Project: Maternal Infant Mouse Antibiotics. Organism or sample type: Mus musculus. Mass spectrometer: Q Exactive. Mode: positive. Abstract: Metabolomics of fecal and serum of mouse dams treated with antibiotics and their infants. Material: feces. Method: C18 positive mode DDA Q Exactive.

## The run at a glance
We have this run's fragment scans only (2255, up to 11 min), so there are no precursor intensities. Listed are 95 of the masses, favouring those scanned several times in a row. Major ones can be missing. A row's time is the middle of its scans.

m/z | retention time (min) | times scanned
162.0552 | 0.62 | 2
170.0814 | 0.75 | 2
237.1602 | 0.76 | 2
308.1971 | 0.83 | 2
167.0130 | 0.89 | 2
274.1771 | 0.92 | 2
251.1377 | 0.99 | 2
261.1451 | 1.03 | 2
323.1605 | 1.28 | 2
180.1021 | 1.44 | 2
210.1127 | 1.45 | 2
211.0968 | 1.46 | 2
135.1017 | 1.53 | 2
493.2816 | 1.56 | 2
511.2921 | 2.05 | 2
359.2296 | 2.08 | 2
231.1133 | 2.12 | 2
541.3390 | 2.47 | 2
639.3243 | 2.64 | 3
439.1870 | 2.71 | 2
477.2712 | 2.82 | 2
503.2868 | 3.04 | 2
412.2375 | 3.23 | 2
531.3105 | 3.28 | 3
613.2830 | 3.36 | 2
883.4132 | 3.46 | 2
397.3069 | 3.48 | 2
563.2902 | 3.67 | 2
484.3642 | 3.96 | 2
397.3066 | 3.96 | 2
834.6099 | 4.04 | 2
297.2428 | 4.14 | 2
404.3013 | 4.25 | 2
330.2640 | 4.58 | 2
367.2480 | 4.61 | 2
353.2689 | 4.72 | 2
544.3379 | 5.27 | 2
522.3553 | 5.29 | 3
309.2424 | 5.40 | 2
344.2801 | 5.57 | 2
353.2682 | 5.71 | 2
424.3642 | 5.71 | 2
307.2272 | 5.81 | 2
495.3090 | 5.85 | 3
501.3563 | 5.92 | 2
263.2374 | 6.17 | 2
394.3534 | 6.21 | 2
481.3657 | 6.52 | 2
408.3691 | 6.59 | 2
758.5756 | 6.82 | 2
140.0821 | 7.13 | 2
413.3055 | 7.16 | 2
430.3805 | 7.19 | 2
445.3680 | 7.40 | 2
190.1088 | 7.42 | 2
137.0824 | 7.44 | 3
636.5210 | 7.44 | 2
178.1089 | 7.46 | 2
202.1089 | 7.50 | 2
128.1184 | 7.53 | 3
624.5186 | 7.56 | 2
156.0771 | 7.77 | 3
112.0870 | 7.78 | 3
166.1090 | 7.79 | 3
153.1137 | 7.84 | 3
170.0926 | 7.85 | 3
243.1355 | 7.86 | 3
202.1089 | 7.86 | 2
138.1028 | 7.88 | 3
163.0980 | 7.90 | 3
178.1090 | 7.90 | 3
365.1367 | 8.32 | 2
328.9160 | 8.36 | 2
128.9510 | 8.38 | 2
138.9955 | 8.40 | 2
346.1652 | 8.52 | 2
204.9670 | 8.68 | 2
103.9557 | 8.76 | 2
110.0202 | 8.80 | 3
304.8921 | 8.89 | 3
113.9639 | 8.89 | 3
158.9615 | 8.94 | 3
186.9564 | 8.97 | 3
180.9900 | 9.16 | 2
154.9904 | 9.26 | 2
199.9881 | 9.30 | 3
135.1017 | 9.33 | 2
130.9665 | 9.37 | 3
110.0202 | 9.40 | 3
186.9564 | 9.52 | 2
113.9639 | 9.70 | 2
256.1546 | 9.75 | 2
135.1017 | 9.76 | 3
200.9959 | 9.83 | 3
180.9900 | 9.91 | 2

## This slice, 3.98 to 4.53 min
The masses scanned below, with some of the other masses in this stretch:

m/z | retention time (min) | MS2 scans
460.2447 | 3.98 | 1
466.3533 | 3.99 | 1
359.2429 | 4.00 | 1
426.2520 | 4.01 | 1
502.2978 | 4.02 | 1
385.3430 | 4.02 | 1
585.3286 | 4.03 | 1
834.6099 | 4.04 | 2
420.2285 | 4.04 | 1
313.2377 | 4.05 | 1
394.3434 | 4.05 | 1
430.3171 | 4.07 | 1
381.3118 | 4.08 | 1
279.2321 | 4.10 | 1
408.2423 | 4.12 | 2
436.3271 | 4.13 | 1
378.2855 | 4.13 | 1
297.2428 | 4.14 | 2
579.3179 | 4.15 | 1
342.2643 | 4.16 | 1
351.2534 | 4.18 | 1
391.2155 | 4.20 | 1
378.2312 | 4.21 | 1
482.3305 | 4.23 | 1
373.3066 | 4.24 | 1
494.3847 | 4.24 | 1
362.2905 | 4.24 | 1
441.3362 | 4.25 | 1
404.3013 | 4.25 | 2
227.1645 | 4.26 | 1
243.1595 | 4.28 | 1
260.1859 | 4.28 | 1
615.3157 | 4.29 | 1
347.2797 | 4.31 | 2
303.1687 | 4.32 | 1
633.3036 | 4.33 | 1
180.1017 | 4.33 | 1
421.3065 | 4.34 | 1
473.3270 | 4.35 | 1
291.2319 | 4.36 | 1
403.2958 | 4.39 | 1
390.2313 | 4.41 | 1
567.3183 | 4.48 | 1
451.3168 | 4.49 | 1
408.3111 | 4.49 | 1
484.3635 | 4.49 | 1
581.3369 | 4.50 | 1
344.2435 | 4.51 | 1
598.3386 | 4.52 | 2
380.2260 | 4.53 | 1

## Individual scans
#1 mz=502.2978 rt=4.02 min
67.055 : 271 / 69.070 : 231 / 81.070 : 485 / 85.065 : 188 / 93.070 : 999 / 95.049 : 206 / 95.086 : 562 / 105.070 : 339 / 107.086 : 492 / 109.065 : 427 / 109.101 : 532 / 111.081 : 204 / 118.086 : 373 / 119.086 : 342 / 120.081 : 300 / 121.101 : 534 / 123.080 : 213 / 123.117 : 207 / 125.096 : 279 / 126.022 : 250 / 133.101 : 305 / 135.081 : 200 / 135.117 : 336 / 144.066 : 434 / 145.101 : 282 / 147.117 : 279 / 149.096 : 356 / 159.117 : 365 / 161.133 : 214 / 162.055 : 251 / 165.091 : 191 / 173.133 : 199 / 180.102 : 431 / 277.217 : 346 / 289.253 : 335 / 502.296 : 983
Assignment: Best ion formula, uncertain: C27H45NNaO4S+. Another ion of the same compound would help confirm this.
Annotated peaks:
  67.055 C5H7+
  69.070 C5H9+
  81.070 C6H9+
  85.065 C5H9O+
  93.070 C7H9+
  95.049 C6H7O+
  95.086 C7H11+
  105.070 C8H9+
  107.086 C8H11+
  109.065 C7H9O+
  109.101 C8H13+
  111.081 C7H11O+
  118.086 C5H12NO2+
  119.086 C9H11+
  120.081 C8H10N+
  123.080 C8H11O+
  123.117 C9H15+
  125.096 C8H13O+
  126.022 C2H8NO3S+
  133.101 C10H13+
  135.081 C9H11O+
  135.117 C10H15+
  144.066 C6H10NO3+
  145.101 C11H13+
  147.117 C11H15+
  149.096 C10H13O+
  159.117 C12H15+
  161.133 C12H17+
  162.055 C9H8NO2+
  165.091 C10H13O2+
  173.133 C13H17+
  180.102 C10H14NO2+
  277.217 C18H29O2+
  289.253 C20H33O+
  502.296 C27H45NNaO4S+ (precursor)

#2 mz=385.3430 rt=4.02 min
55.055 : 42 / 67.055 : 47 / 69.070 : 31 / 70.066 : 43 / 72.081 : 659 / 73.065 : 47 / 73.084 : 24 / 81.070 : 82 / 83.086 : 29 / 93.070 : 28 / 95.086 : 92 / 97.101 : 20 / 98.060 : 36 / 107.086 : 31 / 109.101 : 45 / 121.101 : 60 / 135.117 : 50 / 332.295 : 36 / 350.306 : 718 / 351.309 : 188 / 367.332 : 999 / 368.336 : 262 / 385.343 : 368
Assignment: Ion C22H45N2O3+, likely [M+H]+ of C22H44N2O3; structure open.
Annotated peaks:
  55.055 C4H7+
  67.055 C5H7+
  70.066 C4H8N+
  72.081 C4H10N+
  73.065 C4H9O+
  81.070 C6H9+
  95.086 C7H11+
  109.101 C8H13+
  135.117 C10H15+
  350.306 C22H40NO2+ (loss of H2O + NH3)
  367.332 C22H43N2O2+ (loss of H2O)
  385.343 C22H45N2O3+ (precursor)

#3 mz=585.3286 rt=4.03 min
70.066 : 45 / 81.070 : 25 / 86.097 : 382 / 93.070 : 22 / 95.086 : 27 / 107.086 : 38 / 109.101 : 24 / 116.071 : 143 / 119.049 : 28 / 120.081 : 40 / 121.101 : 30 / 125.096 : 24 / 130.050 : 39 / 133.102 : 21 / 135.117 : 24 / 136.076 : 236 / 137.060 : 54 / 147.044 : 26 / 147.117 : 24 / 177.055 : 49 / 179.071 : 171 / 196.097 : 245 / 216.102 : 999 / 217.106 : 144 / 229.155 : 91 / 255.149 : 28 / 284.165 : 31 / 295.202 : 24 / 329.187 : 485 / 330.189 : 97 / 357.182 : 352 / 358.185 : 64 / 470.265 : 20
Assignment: Fragments with one fitting formula: 136.076 C8H10NO+, 116.071 C5H10NO2+, 86.097 C5H12N+. Ranked ion formulas (unconfirmed): C31H45N4O7+, score 0.31.

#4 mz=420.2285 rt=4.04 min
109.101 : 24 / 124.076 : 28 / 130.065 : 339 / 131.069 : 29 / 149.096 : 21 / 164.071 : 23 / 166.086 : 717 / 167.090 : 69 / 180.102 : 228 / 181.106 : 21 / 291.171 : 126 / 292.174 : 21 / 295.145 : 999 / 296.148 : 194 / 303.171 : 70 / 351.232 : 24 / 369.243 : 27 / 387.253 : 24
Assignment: Best ion formula, uncertain: C25H30N3O3+.
Annotated peaks:
  130.065 C9H8N+
  166.086 C9H12NO2+
  180.102 C10H14NO2+
  291.171 C16H23N2O3+
  295.145 C18H19N2O2+
  303.171 C17H23N2O3+

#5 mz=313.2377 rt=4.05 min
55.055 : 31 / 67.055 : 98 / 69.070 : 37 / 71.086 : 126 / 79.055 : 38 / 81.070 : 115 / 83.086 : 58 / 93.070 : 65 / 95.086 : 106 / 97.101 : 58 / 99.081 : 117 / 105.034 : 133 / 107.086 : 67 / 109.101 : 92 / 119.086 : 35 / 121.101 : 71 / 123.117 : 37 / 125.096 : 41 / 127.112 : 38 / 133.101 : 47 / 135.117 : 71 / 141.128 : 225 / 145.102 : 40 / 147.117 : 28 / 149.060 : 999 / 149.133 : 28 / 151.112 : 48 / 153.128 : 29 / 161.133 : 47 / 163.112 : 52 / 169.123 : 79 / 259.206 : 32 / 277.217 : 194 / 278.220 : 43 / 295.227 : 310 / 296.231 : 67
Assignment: Ion C18H33O4+, likely [M+H]+ of C18H32O4; structure open.
Annotated peaks:
  67.055 C5H7+
  71.086 C5H11+
  81.070 C6H9+
  83.086 C6H11+
  93.070 C7H9+
  95.086 C7H11+
  97.101 C7H13+
  99.081 C6H11O+
  105.034 C7H5O+
  107.086 C8H11+
  109.101 C8H13+
  125.096 C8H13O+
  133.101 C10H13+
  135.117 C10H15+
  141.128 C9H17O+
  149.060 C9H9O2+
  151.112 C10H15O+
  161.133 C12H17+
  163.112 C11H15O+
  169.123 C10H17O2+
  277.217 C18H29O2+ (loss of 2 H2O)
  295.227 C18H31O3+ (loss of H2O)

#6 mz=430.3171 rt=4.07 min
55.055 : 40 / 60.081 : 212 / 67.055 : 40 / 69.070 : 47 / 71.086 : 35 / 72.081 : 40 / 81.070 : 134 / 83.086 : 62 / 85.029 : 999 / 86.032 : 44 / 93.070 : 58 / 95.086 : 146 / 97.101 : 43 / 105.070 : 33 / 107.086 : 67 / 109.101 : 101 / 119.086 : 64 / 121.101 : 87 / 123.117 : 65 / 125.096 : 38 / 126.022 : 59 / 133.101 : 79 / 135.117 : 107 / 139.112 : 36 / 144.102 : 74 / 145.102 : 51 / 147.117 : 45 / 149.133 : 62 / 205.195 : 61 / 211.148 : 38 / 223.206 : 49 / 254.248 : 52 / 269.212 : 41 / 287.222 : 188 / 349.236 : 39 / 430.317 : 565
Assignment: Fragments are those of a acylcarnitine. Mass fits CAR 16:1;O2, C23H43NO6, as [M+H]+.
Annotated peaks:
  60.081 C3H10N+
  67.055 C5H7+
  69.070 C5H9+
  81.070 C6H9+
  83.086 C6H11+
  85.029 C4H5O2+
  93.070 C7H9+
  95.086 C7H11+
  97.101 C7H13+
  107.086 C8H11+
  109.101 C8H13+
  119.086 C9H11+
  123.117 C9H15+
  133.101 C10H13+
  135.117 C10H15+
  144.102 C7H14NO2+
  145.102 C11H13+
  147.117 C11H15+
  149.133 C11H17+
  205.195 C15H25+
  223.206 C15H27O+
  254.248 C16H32NO+
  269.212 C16H29O3+
  287.222 C16H31O4+
  430.317 C23H44NO6+ (precursor)

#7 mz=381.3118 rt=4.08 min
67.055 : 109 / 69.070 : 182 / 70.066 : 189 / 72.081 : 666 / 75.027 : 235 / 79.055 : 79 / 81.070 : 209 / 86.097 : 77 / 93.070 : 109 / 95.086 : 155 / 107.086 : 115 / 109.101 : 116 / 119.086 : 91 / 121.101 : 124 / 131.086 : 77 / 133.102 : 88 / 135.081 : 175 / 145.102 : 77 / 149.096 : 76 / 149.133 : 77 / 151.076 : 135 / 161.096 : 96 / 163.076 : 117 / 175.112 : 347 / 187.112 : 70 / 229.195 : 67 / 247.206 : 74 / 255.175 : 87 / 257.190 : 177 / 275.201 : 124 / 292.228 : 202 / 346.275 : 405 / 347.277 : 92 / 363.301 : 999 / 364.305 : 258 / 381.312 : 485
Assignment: Ion C22H41N2O3+, likely [M+H]+ of C22H40N2O3; structure open.
Annotated peaks:
  67.055 C5H7+
  69.070 C5H9+
  70.066 C4H8N+
  72.081 C4H10N+
  79.055 C6H7+
  81.070 C6H9+
  86.097 C5H12N+
  93.070 C7H9+
  95.086 C7H11+
  107.086 C8H11+
  109.101 C8H13+
  119.086 C9H11+
  131.086 C10H11+
  133.102 C10H13+
  135.081 C9H11O+
  145.102 C11H13+
  149.096 C10H13O+
  149.133 C11H17+
  151.076 C9H11O2+
  161.096 C11H13O+
  163.076 C10H11O2+
  175.112 C12H15O+
  187.112 C13H15O+
  247.206 C17H27O+
  292.228 C18H30NO2+ (loss of C4H11NO)
  346.275 C22H36NO2+ (loss of H2O + NH3)
  363.301 C22H39N2O2+ (loss of H2O)
  381.312 C22H41N2O3+ (precursor)

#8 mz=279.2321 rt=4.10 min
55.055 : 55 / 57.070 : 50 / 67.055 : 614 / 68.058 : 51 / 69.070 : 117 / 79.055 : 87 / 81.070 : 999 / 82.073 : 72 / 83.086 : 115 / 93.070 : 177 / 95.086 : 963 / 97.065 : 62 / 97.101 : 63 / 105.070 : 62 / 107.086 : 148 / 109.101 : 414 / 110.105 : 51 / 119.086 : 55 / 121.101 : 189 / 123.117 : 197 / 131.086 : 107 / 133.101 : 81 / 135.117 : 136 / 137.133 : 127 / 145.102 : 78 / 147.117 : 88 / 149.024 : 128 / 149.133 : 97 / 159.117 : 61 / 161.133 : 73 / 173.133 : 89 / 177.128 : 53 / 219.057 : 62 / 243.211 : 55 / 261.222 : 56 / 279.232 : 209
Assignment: Composition C18H31O2+; not identified further. Likely class: Fatty Acyls.
Annotated peaks:
  55.055 C4H7+
  57.070 C4H9+
  67.055 C5H7+
  69.070 C5H9+
  79.055 C6H7+
  81.070 C6H9+
  83.086 C6H11+
  93.070 C7H9+
  95.086 C7H11+
  97.065 C6H9O+
  97.101 C7H13+
  105.070 C8H9+
  107.086 C8H11+
  109.101 C8H13+
  119.086 C9H11+
  123.117 C9H15+
  131.086 C10H11+
  133.101 C10H13+
  135.117 C10H15+
  137.133 C10H17+
  145.102 C11H13+
  147.117 C11H15+
  149.133 C11H17+
  161.133 C12H17+
  177.128 C12H17O+
  243.211 C18H27+ (loss of 2 H2O)
  261.222 C18H29O+ (loss of H2O)
  279.232 C18H31O2+ (precursor)

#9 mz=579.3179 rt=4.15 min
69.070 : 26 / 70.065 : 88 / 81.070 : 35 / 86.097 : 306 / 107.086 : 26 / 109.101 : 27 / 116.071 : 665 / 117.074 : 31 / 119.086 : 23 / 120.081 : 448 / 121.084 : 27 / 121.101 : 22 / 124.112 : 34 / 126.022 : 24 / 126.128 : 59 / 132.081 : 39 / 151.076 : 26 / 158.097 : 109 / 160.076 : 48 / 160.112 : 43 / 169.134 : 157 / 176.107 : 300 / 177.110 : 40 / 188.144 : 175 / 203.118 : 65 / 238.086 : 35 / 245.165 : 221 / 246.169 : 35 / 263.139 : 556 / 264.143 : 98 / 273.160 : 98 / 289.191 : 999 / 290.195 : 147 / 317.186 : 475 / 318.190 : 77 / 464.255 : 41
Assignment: Ion C32H43N4O6+, likely [M+H]+ of C32H42N4O6; structure open.
Annotated peaks:
  70.065 C4H8N+
  86.097 C5H12N+
  116.071 C5H10NO2+
  120.081 C8H10N+
  126.128 C8H16N+
  158.097 C11H12N+
  160.076 C10H10NO+
  160.112 C11H14N+
  169.134 C9H17N2O+
  176.107 C11H14NO+
  188.144 C13H18N+
  203.118 C12H15N2O+
  245.165 C15H21N2O+
  263.139 C14H19N2O3+
  273.160 C16H21N2O2+
  289.191 C17H25N2O2+
  317.186 C18H25N2O3+
  464.255 C27H34N3O4+

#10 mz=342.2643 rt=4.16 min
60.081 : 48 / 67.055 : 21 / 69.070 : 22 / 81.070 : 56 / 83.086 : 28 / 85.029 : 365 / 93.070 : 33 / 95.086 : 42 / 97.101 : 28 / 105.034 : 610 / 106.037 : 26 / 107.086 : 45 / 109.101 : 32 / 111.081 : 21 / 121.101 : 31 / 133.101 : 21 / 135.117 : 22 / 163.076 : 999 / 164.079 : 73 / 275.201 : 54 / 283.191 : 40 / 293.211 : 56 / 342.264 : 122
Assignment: Composition C19H36NO4+; not identified further. Likely class: Fatty Acyls. This scan alone may not settle the call.
Annotated peaks:
  60.081 C3H10N+
  81.070 C6H9+
  85.029 C4H5O2+
  95.086 C7H11+
  105.034 C7H5O+
  107.086 C8H11+
  163.076 C10H11O2+
  275.201 C18H27O2+
  283.191 C16H27O4+ (loss of C3H9N)
  293.211 C18H29O3+
  342.264 C19H36NO4+ (precursor)

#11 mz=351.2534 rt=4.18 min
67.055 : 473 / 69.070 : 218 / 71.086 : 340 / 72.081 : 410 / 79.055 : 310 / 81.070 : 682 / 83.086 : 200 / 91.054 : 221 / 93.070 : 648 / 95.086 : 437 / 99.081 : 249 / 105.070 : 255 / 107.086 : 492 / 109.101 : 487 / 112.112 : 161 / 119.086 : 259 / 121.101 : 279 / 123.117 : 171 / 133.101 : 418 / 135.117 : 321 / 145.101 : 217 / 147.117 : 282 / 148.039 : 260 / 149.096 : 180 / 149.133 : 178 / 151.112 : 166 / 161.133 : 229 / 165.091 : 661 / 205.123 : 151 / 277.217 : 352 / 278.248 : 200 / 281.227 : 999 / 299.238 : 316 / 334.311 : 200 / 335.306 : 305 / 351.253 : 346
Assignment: Composition C21H35O4+; not identified further.
Annotated peaks:
  67.055 C5H7+
  69.070 C5H9+
  71.086 C5H11+
  79.055 C6H7+
  81.070 C6H9+
  83.086 C6H11+
  91.054 C7H7+
  93.070 C7H9+
  95.086 C7H11+
  99.081 C6H11O+
  105.070 C8H9+
  107.086 C8H11+
  109.101 C8H13+
  119.086 C9H11+
  123.117 C9H15+
  133.101 C10H13+
  135.117 C10H15+
  145.101 C11H13+
  147.117 C11H15+
  149.096 C10H13O+
  149.133 C11H17+
  151.112 C10H15O+
  161.133 C12H17+
  165.091 C10H13O2+
  205.123 C13H17O2+
  277.217 C18H29O2+ (loss of C3H6O2)
  351.253 C21H35O4+ (precursor)

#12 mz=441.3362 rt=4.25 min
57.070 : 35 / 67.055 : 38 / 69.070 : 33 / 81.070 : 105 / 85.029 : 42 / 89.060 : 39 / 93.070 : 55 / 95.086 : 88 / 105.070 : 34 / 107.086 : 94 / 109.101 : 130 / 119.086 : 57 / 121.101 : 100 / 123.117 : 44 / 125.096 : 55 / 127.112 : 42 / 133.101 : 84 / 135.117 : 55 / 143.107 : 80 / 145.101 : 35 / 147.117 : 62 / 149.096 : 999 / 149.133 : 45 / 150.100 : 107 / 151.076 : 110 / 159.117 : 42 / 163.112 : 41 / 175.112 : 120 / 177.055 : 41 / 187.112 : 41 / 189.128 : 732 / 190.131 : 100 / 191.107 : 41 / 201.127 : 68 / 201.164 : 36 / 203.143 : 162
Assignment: Composition C29H45O3+; not identified further.
Annotated peaks:
  81.070 C6H9+
  85.029 C4H5O2+
  93.070 C7H9+
  95.086 C7H11+
  107.086 C8H11+
  109.101 C8H13+
  119.086 C9H11+
  123.117 C9H15+
  125.096 C8H13O+
  127.112 C8H15O+
  133.101 C10H13+
  135.117 C10H15+
  143.107 C8H15O2+
  147.117 C11H15+
  149.096 C10H13O+
  149.133 C11H17+
  151.076 C9H11O2+
  159.117 C12H15+
  163.112 C11H15O+
  175.112 C12H15O+
  177.055 C10H9O3+
  187.112 C13H15O+
  189.128 C13H17O+
  191.107 C12H15O2+
  201.127 C14H17O+
  203.143 C14H19O+

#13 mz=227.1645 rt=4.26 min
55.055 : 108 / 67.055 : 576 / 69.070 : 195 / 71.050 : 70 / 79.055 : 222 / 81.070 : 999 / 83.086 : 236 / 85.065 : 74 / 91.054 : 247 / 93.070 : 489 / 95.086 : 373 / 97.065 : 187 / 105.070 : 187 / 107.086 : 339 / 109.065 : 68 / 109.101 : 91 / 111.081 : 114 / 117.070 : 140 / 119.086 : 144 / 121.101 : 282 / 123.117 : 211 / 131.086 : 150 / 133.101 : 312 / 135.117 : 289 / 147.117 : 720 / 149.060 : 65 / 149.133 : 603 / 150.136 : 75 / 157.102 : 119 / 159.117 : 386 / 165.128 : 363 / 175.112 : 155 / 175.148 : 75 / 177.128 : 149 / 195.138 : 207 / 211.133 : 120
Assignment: Composition C13H23O3+; not identified further. Likely class: Fatty Acyls.
Annotated peaks:
  55.055 C4H7+
  67.055 C5H7+
  69.070 C5H9+
  71.050 C4H7O+
  79.055 C6H7+
  81.070 C6H9+
  83.086 C6H11+
  85.065 C5H9O+
  91.054 C7H7+
  93.070 C7H9+
  95.086 C7H11+
  97.065 C6H9O+
  105.070 C8H9+
  107.086 C8H11+
  109.065 C7H9O+
  109.101 C8H13+
  111.081 C7H11O+
  117.070 C9H9+
  119.086 C9H11+
  123.117 C9H15+
  131.086 C10H11+
  133.101 C10H13+
  135.117 C10H15+ (loss of C3H8O3)
  147.117 C11H15+
  149.133 C11H17+ (loss of C2H6O3)
  157.102 C12H13+
  159.117 C12H15+
  165.128 C11H17O+ (loss of C2H6O2)
  175.112 C12H15O+
  177.128 C12H17O+
  195.138 C12H19O2+ (loss of CH4O)
  211.133 C12H19O3+ (loss of CH4)

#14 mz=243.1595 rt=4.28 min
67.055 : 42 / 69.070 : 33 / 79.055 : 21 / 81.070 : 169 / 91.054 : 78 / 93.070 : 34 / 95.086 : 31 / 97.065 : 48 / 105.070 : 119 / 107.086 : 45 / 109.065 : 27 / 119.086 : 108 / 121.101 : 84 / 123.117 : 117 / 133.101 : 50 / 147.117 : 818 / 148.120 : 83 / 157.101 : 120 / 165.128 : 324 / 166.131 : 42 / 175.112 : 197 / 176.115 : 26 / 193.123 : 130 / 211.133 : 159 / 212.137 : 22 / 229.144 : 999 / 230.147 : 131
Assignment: A weak lead: FA 12:2;O2 methyl ester, C13H22O4, [M+H]+.
Annotated peaks:
  67.055 C5H7+
  81.070 C6H9+
  91.054 C7H7+
  97.065 C6H9O+
  105.070 C8H9+
  107.086 C8H11+
  119.086 C9H11+
  123.117 C9H15+
  133.101 C10H13+
  147.117 C11H15+
  157.101 C12H13+
  165.128 C11H17O+ (loss of C2H6O3)
  175.112 C12H15O+
  193.123 C12H17O2+
  211.133 C12H19O3+ (loss of CH4O)
  229.144 C12H21O4+ (loss of CH2)

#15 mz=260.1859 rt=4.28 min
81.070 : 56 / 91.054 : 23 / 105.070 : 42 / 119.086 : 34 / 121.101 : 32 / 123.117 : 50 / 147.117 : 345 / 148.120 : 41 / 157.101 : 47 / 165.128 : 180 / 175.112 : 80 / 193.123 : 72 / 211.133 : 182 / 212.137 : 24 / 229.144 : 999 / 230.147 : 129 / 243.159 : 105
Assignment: Elutes with scan 14, and the two masses fit one molecule, C13H22O4, as [M+H]+ there and [M+NH4]+ here. So this ion is probably C13H26NO4+.
Annotated peaks:
  81.070 C6H9+
  105.070 C8H9+
  123.117 C9H15+
  147.117 C11H15+
  157.101 C12H13+
  165.128 C11H17O+
  175.112 C12H15O+
  193.123 C12H17O2+
  211.133 C12H19O3+
  229.144 C12H21O4+ (loss of CH5N)
  243.159 C13H23O4+ (loss of NH3)

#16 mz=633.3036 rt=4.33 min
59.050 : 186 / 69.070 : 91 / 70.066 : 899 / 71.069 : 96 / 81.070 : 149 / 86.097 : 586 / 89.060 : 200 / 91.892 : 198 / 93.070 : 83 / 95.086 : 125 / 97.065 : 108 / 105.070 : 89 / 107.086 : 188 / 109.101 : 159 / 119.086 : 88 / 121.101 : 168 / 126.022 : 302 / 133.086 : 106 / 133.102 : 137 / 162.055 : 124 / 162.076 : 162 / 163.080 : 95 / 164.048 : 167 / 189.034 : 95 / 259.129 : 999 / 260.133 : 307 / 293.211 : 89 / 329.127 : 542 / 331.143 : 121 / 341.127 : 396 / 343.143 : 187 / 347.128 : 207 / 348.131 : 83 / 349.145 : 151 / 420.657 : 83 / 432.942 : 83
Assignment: Fragments with one fitting formula: 162.076 C6H12NO4+, 133.102 C10H13+, 133.086 C6H13O3+, 119.086 C9H11+, 109.101 C8H13+, 107.086 C8H11+, 105.070 C8H9+, 97.065 C6H9O+, 95.086 C7H11+, 93.070 C7H9+, 89.060 C4H9O2+, 86.097 C5H12N+, 81.070 C6H9+, 70.066 C4H8N+, 69.070 C5H9+. Ranked ion formulas (unconfirmed): C27H50N2NaO11S+, score 0.15.

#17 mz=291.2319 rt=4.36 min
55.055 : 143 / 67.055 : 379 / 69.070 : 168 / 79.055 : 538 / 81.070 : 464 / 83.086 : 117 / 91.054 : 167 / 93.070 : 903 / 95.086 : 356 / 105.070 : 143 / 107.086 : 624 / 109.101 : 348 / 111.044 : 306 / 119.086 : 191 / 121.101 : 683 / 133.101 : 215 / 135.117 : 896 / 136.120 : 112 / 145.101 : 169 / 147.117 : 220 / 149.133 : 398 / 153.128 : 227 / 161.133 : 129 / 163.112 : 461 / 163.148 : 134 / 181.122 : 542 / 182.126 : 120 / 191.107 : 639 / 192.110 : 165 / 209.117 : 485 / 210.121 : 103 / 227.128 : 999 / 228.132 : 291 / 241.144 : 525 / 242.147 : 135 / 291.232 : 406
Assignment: Composition C19H31O2+; not identified further. Likely class: Fatty Acyls.
Annotated peaks:
  55.055 C4H7+
  67.055 C5H7+
  69.070 C5H9+
  79.055 C6H7+
  81.070 C6H9+
  83.086 C6H11+
  91.054 C7H7+
  93.070 C7H9+
  95.086 C7H11+
  105.070 C8H9+
  107.086 C8H11+
  109.101 C8H13+
  111.044 C6H7O2+
  119.086 C9H11+
  133.101 C10H13+
  135.117 C10H15+
  145.101 C11H13+
  147.117 C11H15+
  149.133 C11H17+
  153.128 C10H17O+
  161.133 C12H17+
  163.112 C11H15O+
  163.148 C12H19+
  181.122 C11H17O2+
  191.107 C12H15O2+
  291.232 C19H31O2+ (precursor)

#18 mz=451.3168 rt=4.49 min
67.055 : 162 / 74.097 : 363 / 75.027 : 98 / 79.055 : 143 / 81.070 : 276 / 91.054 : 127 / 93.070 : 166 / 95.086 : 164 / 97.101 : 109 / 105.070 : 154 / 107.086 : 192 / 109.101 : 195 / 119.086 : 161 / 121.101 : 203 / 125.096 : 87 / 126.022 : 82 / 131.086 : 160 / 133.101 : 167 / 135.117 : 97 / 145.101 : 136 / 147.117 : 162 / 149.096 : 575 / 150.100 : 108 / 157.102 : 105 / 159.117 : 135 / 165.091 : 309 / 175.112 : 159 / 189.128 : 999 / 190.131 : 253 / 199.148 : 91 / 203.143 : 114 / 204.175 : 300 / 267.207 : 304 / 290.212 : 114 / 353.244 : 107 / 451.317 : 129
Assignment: Best ion formula, uncertain: C25H43N2O5+.
Annotated peaks:
  67.055 C5H7+
  74.097 C4H12N+
  79.055 C6H7+
  81.070 C6H9+
  91.054 C7H7+
  93.070 C7H9+
  95.086 C7H11+
  97.101 C7H13+
  105.070 C8H9+
  107.086 C8H11+
  109.101 C8H13+
  119.086 C9H11+
  125.096 C8H13O+
  131.086 C10H11+
  133.101 C10H13+
  135.117 C10H15+
  145.101 C11H13+
  147.117 C11H15+
  149.096 C10H13O+
  157.102 C12H13+
  159.117 C12H15+
  165.091 C10H13O2+
  175.112 C12H15O+
  189.128 C13H17O+
  199.148 C15H19+
  203.143 C14H19O+
  204.175 C14H22N+
  267.207 C15H27N2O2+
  290.212 C18H28NO2+
  353.244 C19H33N2O4+ (loss of C6H10O)
  451.317 C25H43N2O5+ (precursor)

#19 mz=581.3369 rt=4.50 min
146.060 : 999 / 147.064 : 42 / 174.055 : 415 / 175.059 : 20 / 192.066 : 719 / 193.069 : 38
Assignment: Ranked ion formulas (unconfirmed): C29H49N4O6S+, score 0.26.

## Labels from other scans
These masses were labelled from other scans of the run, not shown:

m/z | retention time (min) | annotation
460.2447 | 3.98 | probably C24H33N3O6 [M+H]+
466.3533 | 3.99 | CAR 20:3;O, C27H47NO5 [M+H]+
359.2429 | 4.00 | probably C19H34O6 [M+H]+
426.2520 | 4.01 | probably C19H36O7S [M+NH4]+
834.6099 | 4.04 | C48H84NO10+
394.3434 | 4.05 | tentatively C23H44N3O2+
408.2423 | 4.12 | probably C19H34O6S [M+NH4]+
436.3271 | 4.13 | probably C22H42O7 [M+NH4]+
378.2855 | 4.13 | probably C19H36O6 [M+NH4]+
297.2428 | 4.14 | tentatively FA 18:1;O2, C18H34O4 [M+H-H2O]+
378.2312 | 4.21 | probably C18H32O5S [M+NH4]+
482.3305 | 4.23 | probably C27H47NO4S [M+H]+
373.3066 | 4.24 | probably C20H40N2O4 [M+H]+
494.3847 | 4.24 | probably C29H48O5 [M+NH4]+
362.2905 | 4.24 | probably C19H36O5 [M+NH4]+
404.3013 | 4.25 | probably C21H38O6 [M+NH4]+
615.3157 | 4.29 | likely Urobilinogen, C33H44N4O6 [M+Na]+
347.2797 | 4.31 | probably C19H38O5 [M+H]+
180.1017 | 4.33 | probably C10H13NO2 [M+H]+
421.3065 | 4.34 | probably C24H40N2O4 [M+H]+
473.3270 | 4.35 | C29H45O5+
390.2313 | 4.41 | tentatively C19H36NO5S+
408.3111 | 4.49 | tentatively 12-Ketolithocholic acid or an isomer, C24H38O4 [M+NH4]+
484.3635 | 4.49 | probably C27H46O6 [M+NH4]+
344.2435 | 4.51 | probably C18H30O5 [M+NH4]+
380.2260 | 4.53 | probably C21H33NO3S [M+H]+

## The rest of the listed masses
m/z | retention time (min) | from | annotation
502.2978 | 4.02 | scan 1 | tentatively C27H45NNaO4S+
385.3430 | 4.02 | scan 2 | probably C22H44N2O3 [M+H]+
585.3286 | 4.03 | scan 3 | not assigned
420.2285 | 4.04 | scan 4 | tentatively C25H30N3O3+
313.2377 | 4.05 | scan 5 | probably C18H32O4 [M+H]+
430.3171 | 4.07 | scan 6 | CAR 16:1;O2, C23H43NO6 [M+H]+
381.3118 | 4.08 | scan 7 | probably C22H40N2O3 [M+H]+
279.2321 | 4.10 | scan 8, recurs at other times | C18H31O2+ (perhaps background, or a peak's tail)
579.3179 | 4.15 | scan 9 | probably C32H42N4O6 [M+H]+
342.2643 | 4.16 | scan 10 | probably C19H36NO4+
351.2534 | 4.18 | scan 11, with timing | probably [M+H-2H2O]+ of the molecule that gives 404.3013 (C21H38O6)
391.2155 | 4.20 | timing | probably [M+H]+ of the molecule that gives 408.2423 (C19H34O6S)
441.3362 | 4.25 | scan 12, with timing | probably [M+H-2H2O]+ of the molecule that gives 494.3847 (C29H48O5)
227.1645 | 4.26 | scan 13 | C13H23O3+
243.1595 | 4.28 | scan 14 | tentatively FA 12:2;O2 methyl ester, C13H22O4 [M+H]+
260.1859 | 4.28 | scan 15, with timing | probably [M+NH4]+ of the molecule that gives 243.1595 (tentatively FA 12:2;O2 methyl ester)
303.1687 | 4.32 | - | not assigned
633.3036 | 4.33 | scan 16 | not assigned
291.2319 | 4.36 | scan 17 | C19H31O2+
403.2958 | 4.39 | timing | probably [M+H-H2O]+ of the molecule that gives 421.3065 (C24H40N2O4)
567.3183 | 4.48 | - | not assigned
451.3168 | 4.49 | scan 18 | tentatively C25H43N2O5+
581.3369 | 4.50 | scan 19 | not assigned
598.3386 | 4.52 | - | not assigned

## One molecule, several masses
- At 4.12 min, 2 masses probably come from one molecule, C19H34O6S: 408.2423 [M+NH4]+ and 391.2155 [M+H]+.
- At 4.24 min, 2 masses probably come from one molecule, C29H48O5: 494.3847 [M+NH4]+ and 441.3362 [M+H-2H2O]+.
- At 4.25 min, 2 masses probably come from one molecule, C21H38O6: 404.3013 [M+NH4]+ and 351.2534 [M+H-2H2O]+.
- At 4.28 min, 2 masses probably come from one molecule, tentatively FA 12:2;O2 methyl ester (C13H22O4): 243.1595 [M+H]+ and 260.1859 [M+NH4]+.
- At 4.34 min, 2 masses probably come from one molecule, C24H40N2O4: 421.3065 [M+H]+ and 403.2958 [M+H-H2O]+.